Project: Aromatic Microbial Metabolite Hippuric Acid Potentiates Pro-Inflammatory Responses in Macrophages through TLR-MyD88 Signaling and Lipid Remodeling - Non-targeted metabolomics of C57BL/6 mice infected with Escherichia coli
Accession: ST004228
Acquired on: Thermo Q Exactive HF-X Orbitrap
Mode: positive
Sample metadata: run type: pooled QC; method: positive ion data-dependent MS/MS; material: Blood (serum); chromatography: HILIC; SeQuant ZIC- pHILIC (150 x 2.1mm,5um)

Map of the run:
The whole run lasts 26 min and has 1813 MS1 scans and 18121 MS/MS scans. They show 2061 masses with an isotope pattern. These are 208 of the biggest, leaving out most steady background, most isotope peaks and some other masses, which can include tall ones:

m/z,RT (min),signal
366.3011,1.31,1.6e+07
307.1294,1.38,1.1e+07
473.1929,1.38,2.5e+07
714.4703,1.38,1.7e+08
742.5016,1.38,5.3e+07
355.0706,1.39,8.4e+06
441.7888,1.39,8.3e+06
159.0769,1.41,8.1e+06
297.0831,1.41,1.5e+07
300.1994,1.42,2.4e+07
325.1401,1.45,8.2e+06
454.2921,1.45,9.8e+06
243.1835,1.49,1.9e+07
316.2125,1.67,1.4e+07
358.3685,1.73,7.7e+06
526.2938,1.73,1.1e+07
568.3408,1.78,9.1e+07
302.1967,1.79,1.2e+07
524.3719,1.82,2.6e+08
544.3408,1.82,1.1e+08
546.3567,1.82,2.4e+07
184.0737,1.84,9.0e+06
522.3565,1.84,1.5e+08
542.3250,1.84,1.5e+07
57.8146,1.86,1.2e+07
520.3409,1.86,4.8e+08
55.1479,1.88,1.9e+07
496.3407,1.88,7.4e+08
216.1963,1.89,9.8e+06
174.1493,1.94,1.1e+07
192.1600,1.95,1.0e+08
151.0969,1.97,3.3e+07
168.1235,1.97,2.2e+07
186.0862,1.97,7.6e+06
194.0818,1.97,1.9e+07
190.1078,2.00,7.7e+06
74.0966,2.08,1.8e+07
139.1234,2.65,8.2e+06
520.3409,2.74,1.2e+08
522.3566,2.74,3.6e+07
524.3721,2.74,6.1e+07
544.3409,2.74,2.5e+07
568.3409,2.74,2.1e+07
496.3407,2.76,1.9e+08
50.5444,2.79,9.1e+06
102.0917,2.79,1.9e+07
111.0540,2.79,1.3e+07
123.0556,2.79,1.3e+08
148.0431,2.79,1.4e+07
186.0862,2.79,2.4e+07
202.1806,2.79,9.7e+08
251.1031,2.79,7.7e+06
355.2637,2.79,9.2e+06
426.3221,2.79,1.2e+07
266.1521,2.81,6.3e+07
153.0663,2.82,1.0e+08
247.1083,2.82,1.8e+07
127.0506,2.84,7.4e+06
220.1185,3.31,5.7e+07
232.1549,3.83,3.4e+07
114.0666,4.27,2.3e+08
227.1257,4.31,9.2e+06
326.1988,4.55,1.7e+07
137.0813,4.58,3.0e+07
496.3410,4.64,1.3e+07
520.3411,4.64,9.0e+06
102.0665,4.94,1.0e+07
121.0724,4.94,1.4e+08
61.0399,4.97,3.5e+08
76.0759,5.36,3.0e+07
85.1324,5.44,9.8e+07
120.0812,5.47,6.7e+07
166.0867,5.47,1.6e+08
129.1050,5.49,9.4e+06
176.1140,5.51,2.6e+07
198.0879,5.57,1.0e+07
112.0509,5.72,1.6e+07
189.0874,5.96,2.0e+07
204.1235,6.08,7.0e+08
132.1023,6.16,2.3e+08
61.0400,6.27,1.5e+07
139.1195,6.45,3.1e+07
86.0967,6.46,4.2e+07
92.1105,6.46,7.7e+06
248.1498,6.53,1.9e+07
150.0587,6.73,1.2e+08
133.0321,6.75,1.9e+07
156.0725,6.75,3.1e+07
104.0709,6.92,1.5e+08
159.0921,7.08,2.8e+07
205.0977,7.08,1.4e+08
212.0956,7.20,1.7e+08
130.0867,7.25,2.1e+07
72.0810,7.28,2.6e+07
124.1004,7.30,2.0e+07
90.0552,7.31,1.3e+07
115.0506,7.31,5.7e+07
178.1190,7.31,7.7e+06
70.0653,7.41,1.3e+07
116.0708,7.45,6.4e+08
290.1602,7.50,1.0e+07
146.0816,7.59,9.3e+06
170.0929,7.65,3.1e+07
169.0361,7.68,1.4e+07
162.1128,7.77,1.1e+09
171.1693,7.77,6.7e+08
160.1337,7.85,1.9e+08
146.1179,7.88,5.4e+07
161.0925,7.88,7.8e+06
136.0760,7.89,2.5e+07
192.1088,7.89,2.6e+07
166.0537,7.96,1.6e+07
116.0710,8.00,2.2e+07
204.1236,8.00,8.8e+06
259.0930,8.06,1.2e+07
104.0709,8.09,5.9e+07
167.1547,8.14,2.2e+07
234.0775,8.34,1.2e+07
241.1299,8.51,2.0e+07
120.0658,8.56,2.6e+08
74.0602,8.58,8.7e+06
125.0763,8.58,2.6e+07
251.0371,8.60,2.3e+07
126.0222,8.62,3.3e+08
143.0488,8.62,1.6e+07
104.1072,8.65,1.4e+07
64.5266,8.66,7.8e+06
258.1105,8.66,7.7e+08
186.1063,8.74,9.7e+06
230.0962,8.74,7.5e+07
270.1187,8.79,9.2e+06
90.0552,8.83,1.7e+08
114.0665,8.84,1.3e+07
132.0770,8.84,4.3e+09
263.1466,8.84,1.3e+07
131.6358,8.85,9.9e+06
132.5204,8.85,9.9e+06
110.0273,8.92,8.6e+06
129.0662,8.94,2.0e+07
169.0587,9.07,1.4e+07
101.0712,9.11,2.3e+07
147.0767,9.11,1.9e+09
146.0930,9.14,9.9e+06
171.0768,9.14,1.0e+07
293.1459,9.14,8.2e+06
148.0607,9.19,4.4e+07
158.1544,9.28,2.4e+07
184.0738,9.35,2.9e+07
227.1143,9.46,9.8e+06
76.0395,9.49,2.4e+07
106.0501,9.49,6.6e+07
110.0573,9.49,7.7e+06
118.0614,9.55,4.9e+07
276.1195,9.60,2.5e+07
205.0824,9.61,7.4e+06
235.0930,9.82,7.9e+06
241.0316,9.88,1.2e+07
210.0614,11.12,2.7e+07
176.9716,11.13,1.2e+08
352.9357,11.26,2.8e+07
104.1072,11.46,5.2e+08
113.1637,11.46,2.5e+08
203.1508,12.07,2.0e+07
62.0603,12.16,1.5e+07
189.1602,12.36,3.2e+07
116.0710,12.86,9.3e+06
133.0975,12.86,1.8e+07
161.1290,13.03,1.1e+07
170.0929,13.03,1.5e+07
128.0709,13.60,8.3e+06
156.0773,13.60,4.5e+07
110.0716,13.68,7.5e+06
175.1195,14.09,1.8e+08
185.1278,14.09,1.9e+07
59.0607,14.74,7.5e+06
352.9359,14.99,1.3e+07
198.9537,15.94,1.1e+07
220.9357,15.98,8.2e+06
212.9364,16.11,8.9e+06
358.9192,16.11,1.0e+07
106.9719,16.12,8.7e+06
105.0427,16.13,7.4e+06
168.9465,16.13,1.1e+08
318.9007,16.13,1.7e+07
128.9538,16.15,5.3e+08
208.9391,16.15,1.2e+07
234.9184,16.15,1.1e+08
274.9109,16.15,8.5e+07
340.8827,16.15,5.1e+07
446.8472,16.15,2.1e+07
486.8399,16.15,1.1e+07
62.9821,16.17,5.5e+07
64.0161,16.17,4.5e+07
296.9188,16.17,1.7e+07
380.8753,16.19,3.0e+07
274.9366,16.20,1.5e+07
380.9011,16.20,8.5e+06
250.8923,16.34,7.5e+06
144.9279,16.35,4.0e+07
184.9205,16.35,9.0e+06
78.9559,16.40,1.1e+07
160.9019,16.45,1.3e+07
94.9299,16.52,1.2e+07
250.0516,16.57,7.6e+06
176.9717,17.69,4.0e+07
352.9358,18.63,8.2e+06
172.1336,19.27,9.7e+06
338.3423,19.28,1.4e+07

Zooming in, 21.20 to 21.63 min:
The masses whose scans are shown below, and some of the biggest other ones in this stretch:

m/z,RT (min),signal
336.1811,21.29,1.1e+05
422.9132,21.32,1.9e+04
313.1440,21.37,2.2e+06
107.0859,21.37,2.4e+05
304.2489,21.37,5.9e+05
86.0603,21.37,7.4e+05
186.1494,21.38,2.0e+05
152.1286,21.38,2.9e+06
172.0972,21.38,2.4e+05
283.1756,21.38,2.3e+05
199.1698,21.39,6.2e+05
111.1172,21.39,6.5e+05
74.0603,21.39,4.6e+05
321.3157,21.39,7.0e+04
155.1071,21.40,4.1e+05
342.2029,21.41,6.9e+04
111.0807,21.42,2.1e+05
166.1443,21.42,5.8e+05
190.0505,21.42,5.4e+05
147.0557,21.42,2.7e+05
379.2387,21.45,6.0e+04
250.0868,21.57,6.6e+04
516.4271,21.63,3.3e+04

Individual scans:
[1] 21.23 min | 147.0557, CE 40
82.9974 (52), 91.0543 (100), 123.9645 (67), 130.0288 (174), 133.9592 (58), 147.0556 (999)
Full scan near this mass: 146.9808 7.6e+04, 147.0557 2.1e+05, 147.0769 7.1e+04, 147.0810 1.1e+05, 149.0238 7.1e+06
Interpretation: Likely formula C8H6N2O ([M+H]+, ion C8H7N2O+). Confidence 0.71. The spectrum may be mixed.
Structure candidates for C8H6N2O [M+H]+, most likely first:
2-aminoindol-3-one, NC1=Nc2ccccc2C1=O, p=0.26
4-cyanobenzamide, N#Cc1ccc(C(N)=O)cc1, p=0.09
3-imino-1-pyridin-3-ylprop-2-en-1-one, N=C=CC(=O)c1cccnc1, p=0.05
4-(3H-diazirin-3-yl)benzaldehyde, O=Cc1ccc(C2N=N2)cc1, p=0.03
none of these, p=0.57
Fragment ions:
147.0556 C8H7N2O+ precursor
91.0543 C7H7+

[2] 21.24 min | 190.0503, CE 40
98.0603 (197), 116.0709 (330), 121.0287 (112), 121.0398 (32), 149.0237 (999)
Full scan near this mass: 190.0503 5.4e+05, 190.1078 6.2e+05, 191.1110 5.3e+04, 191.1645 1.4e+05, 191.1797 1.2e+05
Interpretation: Tentative composition C10H8NO3+. Confidence 0.86. The spectrum may be mixed.
Fragment ions:
149.0237 C8H5O3+
121.0287 C7H5O2+

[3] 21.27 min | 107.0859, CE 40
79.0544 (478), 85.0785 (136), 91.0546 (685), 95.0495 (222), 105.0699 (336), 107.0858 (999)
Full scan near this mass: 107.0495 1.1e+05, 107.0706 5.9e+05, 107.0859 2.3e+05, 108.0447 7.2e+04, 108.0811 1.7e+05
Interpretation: Ion formula C8H11+; adduct and structure open. Confidence 1.00.
Structure candidates for C8H12O [M+H-H2O]+, most likely first:
2,5-dimethylcyclohexa-2,4-dien-1-ol, CC1=CC=C(C)C(O)C1, p=0.07
1,5-dimethylcyclohexa-2,4-dien-1-ol, CC1=CC=CC(C)(O)C1, p=0.06
1,4-dimethylcyclohexa-2,4-dien-1-ol, CC1=CCC(C)(O)C=C1, p=0.05
none of these, p=0.82
Fragment ions:
107.0858 C8H11+ precursor
91.0546 C7H7+
79.0544 C6H7+

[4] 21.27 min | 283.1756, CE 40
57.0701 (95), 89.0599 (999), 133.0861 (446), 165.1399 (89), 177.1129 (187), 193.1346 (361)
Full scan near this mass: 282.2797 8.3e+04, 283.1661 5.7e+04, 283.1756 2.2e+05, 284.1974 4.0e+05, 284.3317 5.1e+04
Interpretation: [M+H]+ of C12H26O7: Hexaethylene glycol, OCCOCCOCCOCCOCCOCCO, or an isomer much like it. Confidence 0.91.
Structure candidates for C12H26O7 [M+H]+, most likely first:
Hexaethylene glycol, OCCOCCOCCOCCOCCOCCO, p=0.46
none of these, p=0.54
Fragment ions:
177.1129 C8H17O4+
133.0861 C6H13O3+
89.0599 C4H9O2+
57.0701 C4H9+

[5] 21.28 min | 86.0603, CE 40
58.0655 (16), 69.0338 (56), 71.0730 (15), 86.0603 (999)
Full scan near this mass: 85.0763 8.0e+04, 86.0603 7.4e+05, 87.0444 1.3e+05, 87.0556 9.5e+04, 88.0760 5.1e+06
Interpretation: Ion formula C4H8NO+; adduct and structure open. Possibly formed in the source. Confidence 1.00.
Fragment ions:
86.0603 C4H8NO+ precursor
69.0338 C4H5O+
58.0655 C3H8N+

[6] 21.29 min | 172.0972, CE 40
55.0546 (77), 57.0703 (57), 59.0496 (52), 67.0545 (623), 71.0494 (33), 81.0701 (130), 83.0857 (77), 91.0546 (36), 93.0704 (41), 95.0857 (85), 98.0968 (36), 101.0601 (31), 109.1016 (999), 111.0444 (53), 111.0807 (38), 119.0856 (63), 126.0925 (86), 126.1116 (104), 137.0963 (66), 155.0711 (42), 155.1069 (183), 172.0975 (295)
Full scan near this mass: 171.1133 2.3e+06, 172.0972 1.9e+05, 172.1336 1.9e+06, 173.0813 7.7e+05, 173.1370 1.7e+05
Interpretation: Ion formula C8H14NO3+; adduct and structure open. The spectrum may be mixed.

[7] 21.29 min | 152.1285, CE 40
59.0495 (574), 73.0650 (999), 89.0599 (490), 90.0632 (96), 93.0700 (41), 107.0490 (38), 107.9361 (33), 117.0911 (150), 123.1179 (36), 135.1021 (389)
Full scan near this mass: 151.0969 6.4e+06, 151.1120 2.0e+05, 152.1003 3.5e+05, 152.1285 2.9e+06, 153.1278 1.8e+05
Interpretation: Likely formula C6H14O3 ([M+NH4]+, ion C6H18NO3+). Confidence 0.96.
Structure candidates for C6H14O3 [M+NH4]+, most likely first:
2-(2-Ethoxyethoxy)ethanol, CCOCCOCCO, p=0.60
none of these, p=0.40
Fragment ions:
135.1021 C6H15O3+
117.0911 C6H13O2+
89.0599 C4H9O2+
73.0650 C4H9O+
59.0495 C3H7O+

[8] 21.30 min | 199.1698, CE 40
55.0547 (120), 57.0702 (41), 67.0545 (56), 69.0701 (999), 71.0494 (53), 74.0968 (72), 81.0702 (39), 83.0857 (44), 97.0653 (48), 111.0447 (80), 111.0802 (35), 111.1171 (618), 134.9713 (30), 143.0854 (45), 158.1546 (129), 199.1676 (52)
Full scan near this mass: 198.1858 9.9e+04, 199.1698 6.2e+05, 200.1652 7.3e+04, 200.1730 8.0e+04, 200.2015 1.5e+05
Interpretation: Ion formula C12H23O2+; adduct and structure open. Confidence 1.00.
Fragment ions:
199.1676 C12H23O2+ precursor
111.1171 C8H15+
97.0653 C6H9O+
83.0857 C6H11+
71.0494 C4H7O+
69.0701 C5H9+
67.0545 C5H7+
57.0702 C4H9+
55.0547 C4H7+

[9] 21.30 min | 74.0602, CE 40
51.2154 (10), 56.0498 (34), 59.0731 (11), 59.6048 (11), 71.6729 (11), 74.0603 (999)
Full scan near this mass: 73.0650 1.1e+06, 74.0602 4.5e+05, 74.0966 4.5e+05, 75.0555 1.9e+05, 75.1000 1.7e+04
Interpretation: Likely formula C3H7NO ([M+H]+, ion C3H8NO+). The spectrum may be mixed.

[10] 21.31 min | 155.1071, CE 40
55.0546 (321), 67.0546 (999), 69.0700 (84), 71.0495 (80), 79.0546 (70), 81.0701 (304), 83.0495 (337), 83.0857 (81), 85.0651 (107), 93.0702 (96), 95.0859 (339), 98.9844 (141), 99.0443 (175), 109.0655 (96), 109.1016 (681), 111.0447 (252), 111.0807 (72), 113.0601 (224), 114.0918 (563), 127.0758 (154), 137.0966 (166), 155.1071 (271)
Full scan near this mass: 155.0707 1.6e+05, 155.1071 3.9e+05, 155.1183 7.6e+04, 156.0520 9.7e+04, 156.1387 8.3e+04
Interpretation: Likely formula C9H14O2 ([M+H]+, ion C9H15O2+). Confidence 0.80.
Fragment ions:
155.1071 C9H15O2+ precursor
137.0966 C9H13O+
127.0758 C7H11O2+
113.0601 C6H9O2+
111.0807 C7H11O+
111.0447 C6H7O2+
109.1016 C8H13+
109.0655 C7H9O+
99.0443 C5H7O2+
95.0859 C7H11+
93.0702 C7H9+
85.0651 C5H9O+
83.0857 C6H11+
83.0495 C5H7O+
81.0701 C6H9+
79.0546 C6H7+
71.0495 C4H7O+
69.0700 C5H9+
67.0546 C5H7+
55.0546 C4H7+

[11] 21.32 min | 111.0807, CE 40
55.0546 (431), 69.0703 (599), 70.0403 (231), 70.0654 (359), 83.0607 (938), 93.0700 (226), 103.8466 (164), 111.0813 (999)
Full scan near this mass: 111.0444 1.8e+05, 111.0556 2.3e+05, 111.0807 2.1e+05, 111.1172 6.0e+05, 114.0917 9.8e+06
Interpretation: Neutral losses: C2H2O to 69.0703. Low-mass fragments fit 93.0700 C7H9+, 83.0607 C4H7N2+, 70.0654 C4H8N+, 70.0403 C2H4N3+, 69.0703 C5H9+, 55.0546 C4H7+. No confident formula. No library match. The spectrum may be mixed.

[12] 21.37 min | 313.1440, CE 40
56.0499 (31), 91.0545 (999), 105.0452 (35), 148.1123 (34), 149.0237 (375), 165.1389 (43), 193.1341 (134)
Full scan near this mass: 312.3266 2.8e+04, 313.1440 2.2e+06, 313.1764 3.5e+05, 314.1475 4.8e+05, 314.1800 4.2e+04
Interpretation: Tentative composition C19H21O4+. This ion alone may not settle the call. Confidence 0.72.
Fragment ions:
149.0237 C8H5O3+
91.0545 C7H7+

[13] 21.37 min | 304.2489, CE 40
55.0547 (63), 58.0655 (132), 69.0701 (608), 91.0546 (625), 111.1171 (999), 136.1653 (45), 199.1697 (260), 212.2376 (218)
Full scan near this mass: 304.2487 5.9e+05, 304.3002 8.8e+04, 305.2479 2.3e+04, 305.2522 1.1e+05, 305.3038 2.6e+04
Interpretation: Ion formula C16H34NO4+; adduct and structure open. Confidence 0.99.
Fragment ions:
212.2376 C14H30N+
199.1697 C12H23O2+
111.1171 C8H15+
91.0546 C7H7+
69.0701 C5H9+
55.0547 C4H7+

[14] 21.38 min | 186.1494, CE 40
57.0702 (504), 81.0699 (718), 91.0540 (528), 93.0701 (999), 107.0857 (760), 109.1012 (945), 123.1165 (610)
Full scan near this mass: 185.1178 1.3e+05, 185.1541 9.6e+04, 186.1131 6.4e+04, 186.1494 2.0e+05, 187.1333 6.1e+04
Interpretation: Ion formula C10H20NO2+; adduct and structure open. Confidence 1.00.
Fragment ions:
123.1165 C9H15+
109.1012 C8H13+
107.0857 C8H11+
93.0701 C7H9+
91.0540 C7H7+
81.0699 C6H9+
57.0702 C4H9+

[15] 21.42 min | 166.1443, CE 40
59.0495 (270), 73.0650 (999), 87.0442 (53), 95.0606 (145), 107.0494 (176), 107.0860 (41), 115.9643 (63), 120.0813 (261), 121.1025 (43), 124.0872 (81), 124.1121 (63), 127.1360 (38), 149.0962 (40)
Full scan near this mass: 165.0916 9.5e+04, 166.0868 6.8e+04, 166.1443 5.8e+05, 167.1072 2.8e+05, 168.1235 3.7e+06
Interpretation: Likely formula C7H16O3 ([M+NH4]+, ion C7H20NO3+). Confidence 0.93.
Structure candidates for C7H16O3 [M+NH4]+, most likely first:
1-(1-methoxypropan-2-yloxy)propan-2-ol, COCC(C)OCC(C)O, p=0.14
1-(2-methoxypropoxy)propan-2-ol, COC(C)COCC(C)O, p=0.04
2-(1-methoxypropan-2-yloxy)propan-1-ol, COCC(C)OC(C)CO, p=0.04
1-ethoxy-2-(2-methoxyethoxy)ethane, CCOCCOCCOC, p=0.03
none of these, p=0.75
Fragment ions:
87.0442 C4H7O2+
73.0650 C4H9O+
59.0495 C3H7O+

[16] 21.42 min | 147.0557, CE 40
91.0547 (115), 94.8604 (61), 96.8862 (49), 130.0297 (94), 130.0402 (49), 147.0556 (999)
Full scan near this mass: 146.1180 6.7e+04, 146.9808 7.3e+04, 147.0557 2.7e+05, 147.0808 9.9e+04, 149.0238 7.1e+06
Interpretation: Ion formula C8H7N2O+; adduct and structure open. Confidence 0.93.
Structure candidates, most likely first:
3-imino-1-pyridin-3-ylprop-2-en-1-one, N=C=CC(=O)c1cccnc1 as [M+H]+, p=0.28
2-benzofuran-1,3-diimine, N=C1OC(=N)c2ccccc21 as [M+H]+, p=0.13
phthalamide, NC(=O)c1ccccc1C(N)=O as [M+H-H2O]+, p=0.07
none of these, p=0.52
Fragment ions:
147.0556 C8H7N2O+ precursor
91.0547 C7H7+

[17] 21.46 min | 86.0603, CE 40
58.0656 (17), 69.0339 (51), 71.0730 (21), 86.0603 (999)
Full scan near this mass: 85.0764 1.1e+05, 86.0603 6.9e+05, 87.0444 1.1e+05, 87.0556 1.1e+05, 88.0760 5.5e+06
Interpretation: Ion formula C4H8NO+; adduct and structure open. Possibly formed in the source. Confidence 1.00.
Fragment ions:
86.0603 C4H8NO+ precursor
69.0339 C4H5O+
58.0656 C3H8N+

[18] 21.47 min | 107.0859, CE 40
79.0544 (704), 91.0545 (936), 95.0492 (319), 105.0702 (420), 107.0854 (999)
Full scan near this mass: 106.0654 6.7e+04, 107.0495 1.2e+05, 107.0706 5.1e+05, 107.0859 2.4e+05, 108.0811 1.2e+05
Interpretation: Ion formula C8H11+; adduct and structure open. Confidence 1.00.
Structure candidates for C8H12O [M+H-H2O]+, most likely first:
2,5-dimethylcyclohexa-2,4-dien-1-ol, CC1=CC=C(C)C(O)C1, p=0.07
1,5-dimethylcyclohexa-2,4-dien-1-ol, CC1=CC=CC(C)(O)C1, p=0.06
1,4-dimethylcyclohexa-2,4-dien-1-ol, CC1=CCC(C)(O)C=C1, p=0.05
none of these, p=0.82
Fragment ions:
107.0854 C8H11+ precursor
91.0545 C7H7+
79.0544 C6H7+

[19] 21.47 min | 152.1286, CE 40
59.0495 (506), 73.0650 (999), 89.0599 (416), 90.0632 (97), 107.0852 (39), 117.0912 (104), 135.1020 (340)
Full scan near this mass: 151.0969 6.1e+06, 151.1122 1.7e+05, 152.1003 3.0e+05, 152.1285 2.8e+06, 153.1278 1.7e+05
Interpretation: Likely formula C6H14O3 ([M+NH4]+, ion C6H18NO3+). Confidence 0.97.
Structure candidates for C6H14O3 [M+NH4]+, most likely first:
2-(2-Ethoxyethoxy)ethanol, CCOCCOCCO, p=0.60
none of these, p=0.40
Fragment ions:
135.1020 C6H15O3+
117.0912 C6H13O2+
89.0599 C4H9O2+
73.0650 C4H9O+
59.0495 C3H7O+

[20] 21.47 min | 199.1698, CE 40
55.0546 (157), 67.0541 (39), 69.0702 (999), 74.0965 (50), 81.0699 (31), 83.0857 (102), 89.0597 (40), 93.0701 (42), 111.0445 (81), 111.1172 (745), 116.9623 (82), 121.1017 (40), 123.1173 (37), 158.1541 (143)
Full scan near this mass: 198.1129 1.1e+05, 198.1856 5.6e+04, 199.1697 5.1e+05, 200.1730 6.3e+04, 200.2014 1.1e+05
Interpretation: Ion formula C12H23O2+; adduct and structure open. Confidence 1.00.
Fragment ions:
121.1017 C9H13+
111.1172 C8H15+
93.0701 C7H9+
83.0857 C6H11+
69.0702 C5H9+
55.0546 C4H7+

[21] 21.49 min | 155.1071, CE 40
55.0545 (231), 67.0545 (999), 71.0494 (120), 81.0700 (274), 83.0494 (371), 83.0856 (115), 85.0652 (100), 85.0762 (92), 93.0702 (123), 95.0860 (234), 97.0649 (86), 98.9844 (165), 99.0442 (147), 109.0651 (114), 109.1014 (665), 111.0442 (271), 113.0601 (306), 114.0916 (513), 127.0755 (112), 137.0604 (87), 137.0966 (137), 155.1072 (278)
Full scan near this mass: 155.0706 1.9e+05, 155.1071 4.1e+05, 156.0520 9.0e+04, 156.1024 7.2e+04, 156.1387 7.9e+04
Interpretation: Ion formula C9H15O2+; adduct and structure open. Confidence 1.00.
Fragment ions:
155.1072 C9H15O2+ precursor
137.0966 C9H13O+
127.0755 C7H11O2+
113.0601 C6H9O2+
111.0442 C6H7O2+
109.1014 C8H13+
109.0651 C7H9O+
99.0442 C5H7O2+
97.0649 C6H9O+
95.0860 C7H11+
93.0702 C7H9+
85.0652 C5H9O+
83.0856 C6H11+
83.0494 C5H7O+
81.0700 C6H9+
71.0494 C4H7O+
67.0545 C5H7+
55.0545 C4H7+

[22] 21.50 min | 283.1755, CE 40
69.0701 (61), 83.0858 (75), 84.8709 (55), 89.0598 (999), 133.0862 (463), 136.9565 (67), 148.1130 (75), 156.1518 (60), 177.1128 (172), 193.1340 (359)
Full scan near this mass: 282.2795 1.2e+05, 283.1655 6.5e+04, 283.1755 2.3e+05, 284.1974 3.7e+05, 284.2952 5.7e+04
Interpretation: [M+H]+ of C12H26O7: Hexaethylene glycol, OCCOCCOCCOCCOCCOCCO, or an isomer much like it. Confidence 0.90. Likely class: Organooxygen compounds.
Structure candidates for C12H26O7 [M+H]+, most likely first:
Hexaethylene glycol, OCCOCCOCCOCCOCCOCCO, p=0.45
none of these, p=0.55
Fragment ions:
177.1128 C8H17O4+
133.0862 C6H13O3+
89.0598 C4H9O2+
83.0858 C6H11+
69.0701 C5H9+

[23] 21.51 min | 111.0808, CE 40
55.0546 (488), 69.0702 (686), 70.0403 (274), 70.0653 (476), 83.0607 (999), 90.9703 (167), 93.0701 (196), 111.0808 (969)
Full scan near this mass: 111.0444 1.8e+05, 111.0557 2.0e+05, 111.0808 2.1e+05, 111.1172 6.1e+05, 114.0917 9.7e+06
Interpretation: Neutral losses: C2H2O to 69.0702. Low-mass fragments fit 93.0701 C7H9+, 83.0607 C4H7N2+, 70.0653 C4H8N+, 70.0403 C2H4N3+, 69.0702 C5H9+, 55.0546 C4H7+. No confident formula. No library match. The spectrum may be mixed.

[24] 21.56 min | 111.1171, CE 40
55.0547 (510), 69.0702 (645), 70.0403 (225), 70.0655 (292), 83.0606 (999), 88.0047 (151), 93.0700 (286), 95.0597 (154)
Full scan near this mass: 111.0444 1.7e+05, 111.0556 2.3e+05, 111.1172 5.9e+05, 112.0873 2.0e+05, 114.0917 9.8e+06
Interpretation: Neutral losses: C3H6 to 69.0702, C4H8 to 55.0547. Low-mass fragments fit 69.0702 C5H9+, 55.0547 C4H7+. No confident formula. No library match. The spectrum may be mixed.

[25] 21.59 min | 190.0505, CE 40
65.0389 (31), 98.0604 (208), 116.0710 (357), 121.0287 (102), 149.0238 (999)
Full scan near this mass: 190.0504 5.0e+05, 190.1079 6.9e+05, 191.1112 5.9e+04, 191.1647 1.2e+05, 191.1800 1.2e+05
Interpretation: Tentative composition C10H8NO3+. Confidence 0.86. The spectrum may be mixed.
Fragment ions:
149.0238 C8H5O3+
121.0287 C7H5O2+

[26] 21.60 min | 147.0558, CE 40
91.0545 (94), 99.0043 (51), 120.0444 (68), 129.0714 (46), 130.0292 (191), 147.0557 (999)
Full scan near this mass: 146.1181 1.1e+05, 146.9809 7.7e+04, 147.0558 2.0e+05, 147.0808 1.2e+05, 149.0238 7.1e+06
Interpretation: Likely formula C8H6N2O ([M+H]+, ion C8H7N2O+). Confidence 0.81. The spectrum may be mixed.
Structure candidates for C8H6N2O [M+H]+, most likely first:
3-aminoisoindol-1-one, NC1=NC(=O)c2ccccc21, p=0.14
2-benzofuran-1,3-diimine, N=C1OC(=N)c2ccccc21, p=0.08
2H-phthalazin-1-one, O=c1[nH]ncc2ccccc12, p=0.05
4-quinazolinol, Oc1ncnc2ccccc12, p=0.05
none of these, p=0.68
Fragment ions:
147.0557 C8H7N2O+ precursor
120.0444 C7H6NO+
91.0545 C7H7+

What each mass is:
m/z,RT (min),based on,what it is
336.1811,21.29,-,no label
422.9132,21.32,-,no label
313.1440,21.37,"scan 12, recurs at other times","tentatively C19H21O4+ (perhaps background, or a peak's tail)"
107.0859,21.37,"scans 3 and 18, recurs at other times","C8H11+ (perhaps background, or a peak's tail)"
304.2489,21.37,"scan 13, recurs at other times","C16H34NO4+ (perhaps background, or a peak's tail)"
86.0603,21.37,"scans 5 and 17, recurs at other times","C4H8NO+ (perhaps background, or a peak's tail)"
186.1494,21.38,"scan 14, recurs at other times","C10H20NO2+ (perhaps background, or a peak's tail)"
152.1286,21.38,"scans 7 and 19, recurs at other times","probably C6H14O3 [M+NH4]+ (perhaps background, or a peak's tail)"
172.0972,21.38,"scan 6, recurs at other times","probably C8H14NO3+ (the spectrum may be mixed) (perhaps background, or a peak's tail)"
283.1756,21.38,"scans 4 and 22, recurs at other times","Hexaethylene glycol or an isomer, C12H26O7 [M+H]+, usually a lab contaminant (perhaps background, or a peak's tail)"
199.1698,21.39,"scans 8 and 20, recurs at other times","C12H23O2+ (perhaps background, or a peak's tail)"
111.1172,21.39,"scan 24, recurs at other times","no label (perhaps background, or a peak's tail)"
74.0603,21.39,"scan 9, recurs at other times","probably C3H7NO [M+H]+ (the spectrum may be mixed) (perhaps background, or a peak's tail)"
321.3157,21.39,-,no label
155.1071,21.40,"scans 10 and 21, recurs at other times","probably C9H14O2 [M+H]+ (perhaps background, or a peak's tail)"
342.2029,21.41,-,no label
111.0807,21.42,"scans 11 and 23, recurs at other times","no label (perhaps background, or a peak's tail)"
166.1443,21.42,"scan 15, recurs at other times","probably C7H16O3 [M+NH4]+ (perhaps background, or a peak's tail)"
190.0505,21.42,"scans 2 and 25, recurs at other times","tentatively C10H8NO3+ (the spectrum may be mixed) (perhaps background, or a peak's tail)"
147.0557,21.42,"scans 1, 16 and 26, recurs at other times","probably C8H6N2O [M+H]+ (the spectrum may be mixed) (perhaps background, or a peak's tail)"
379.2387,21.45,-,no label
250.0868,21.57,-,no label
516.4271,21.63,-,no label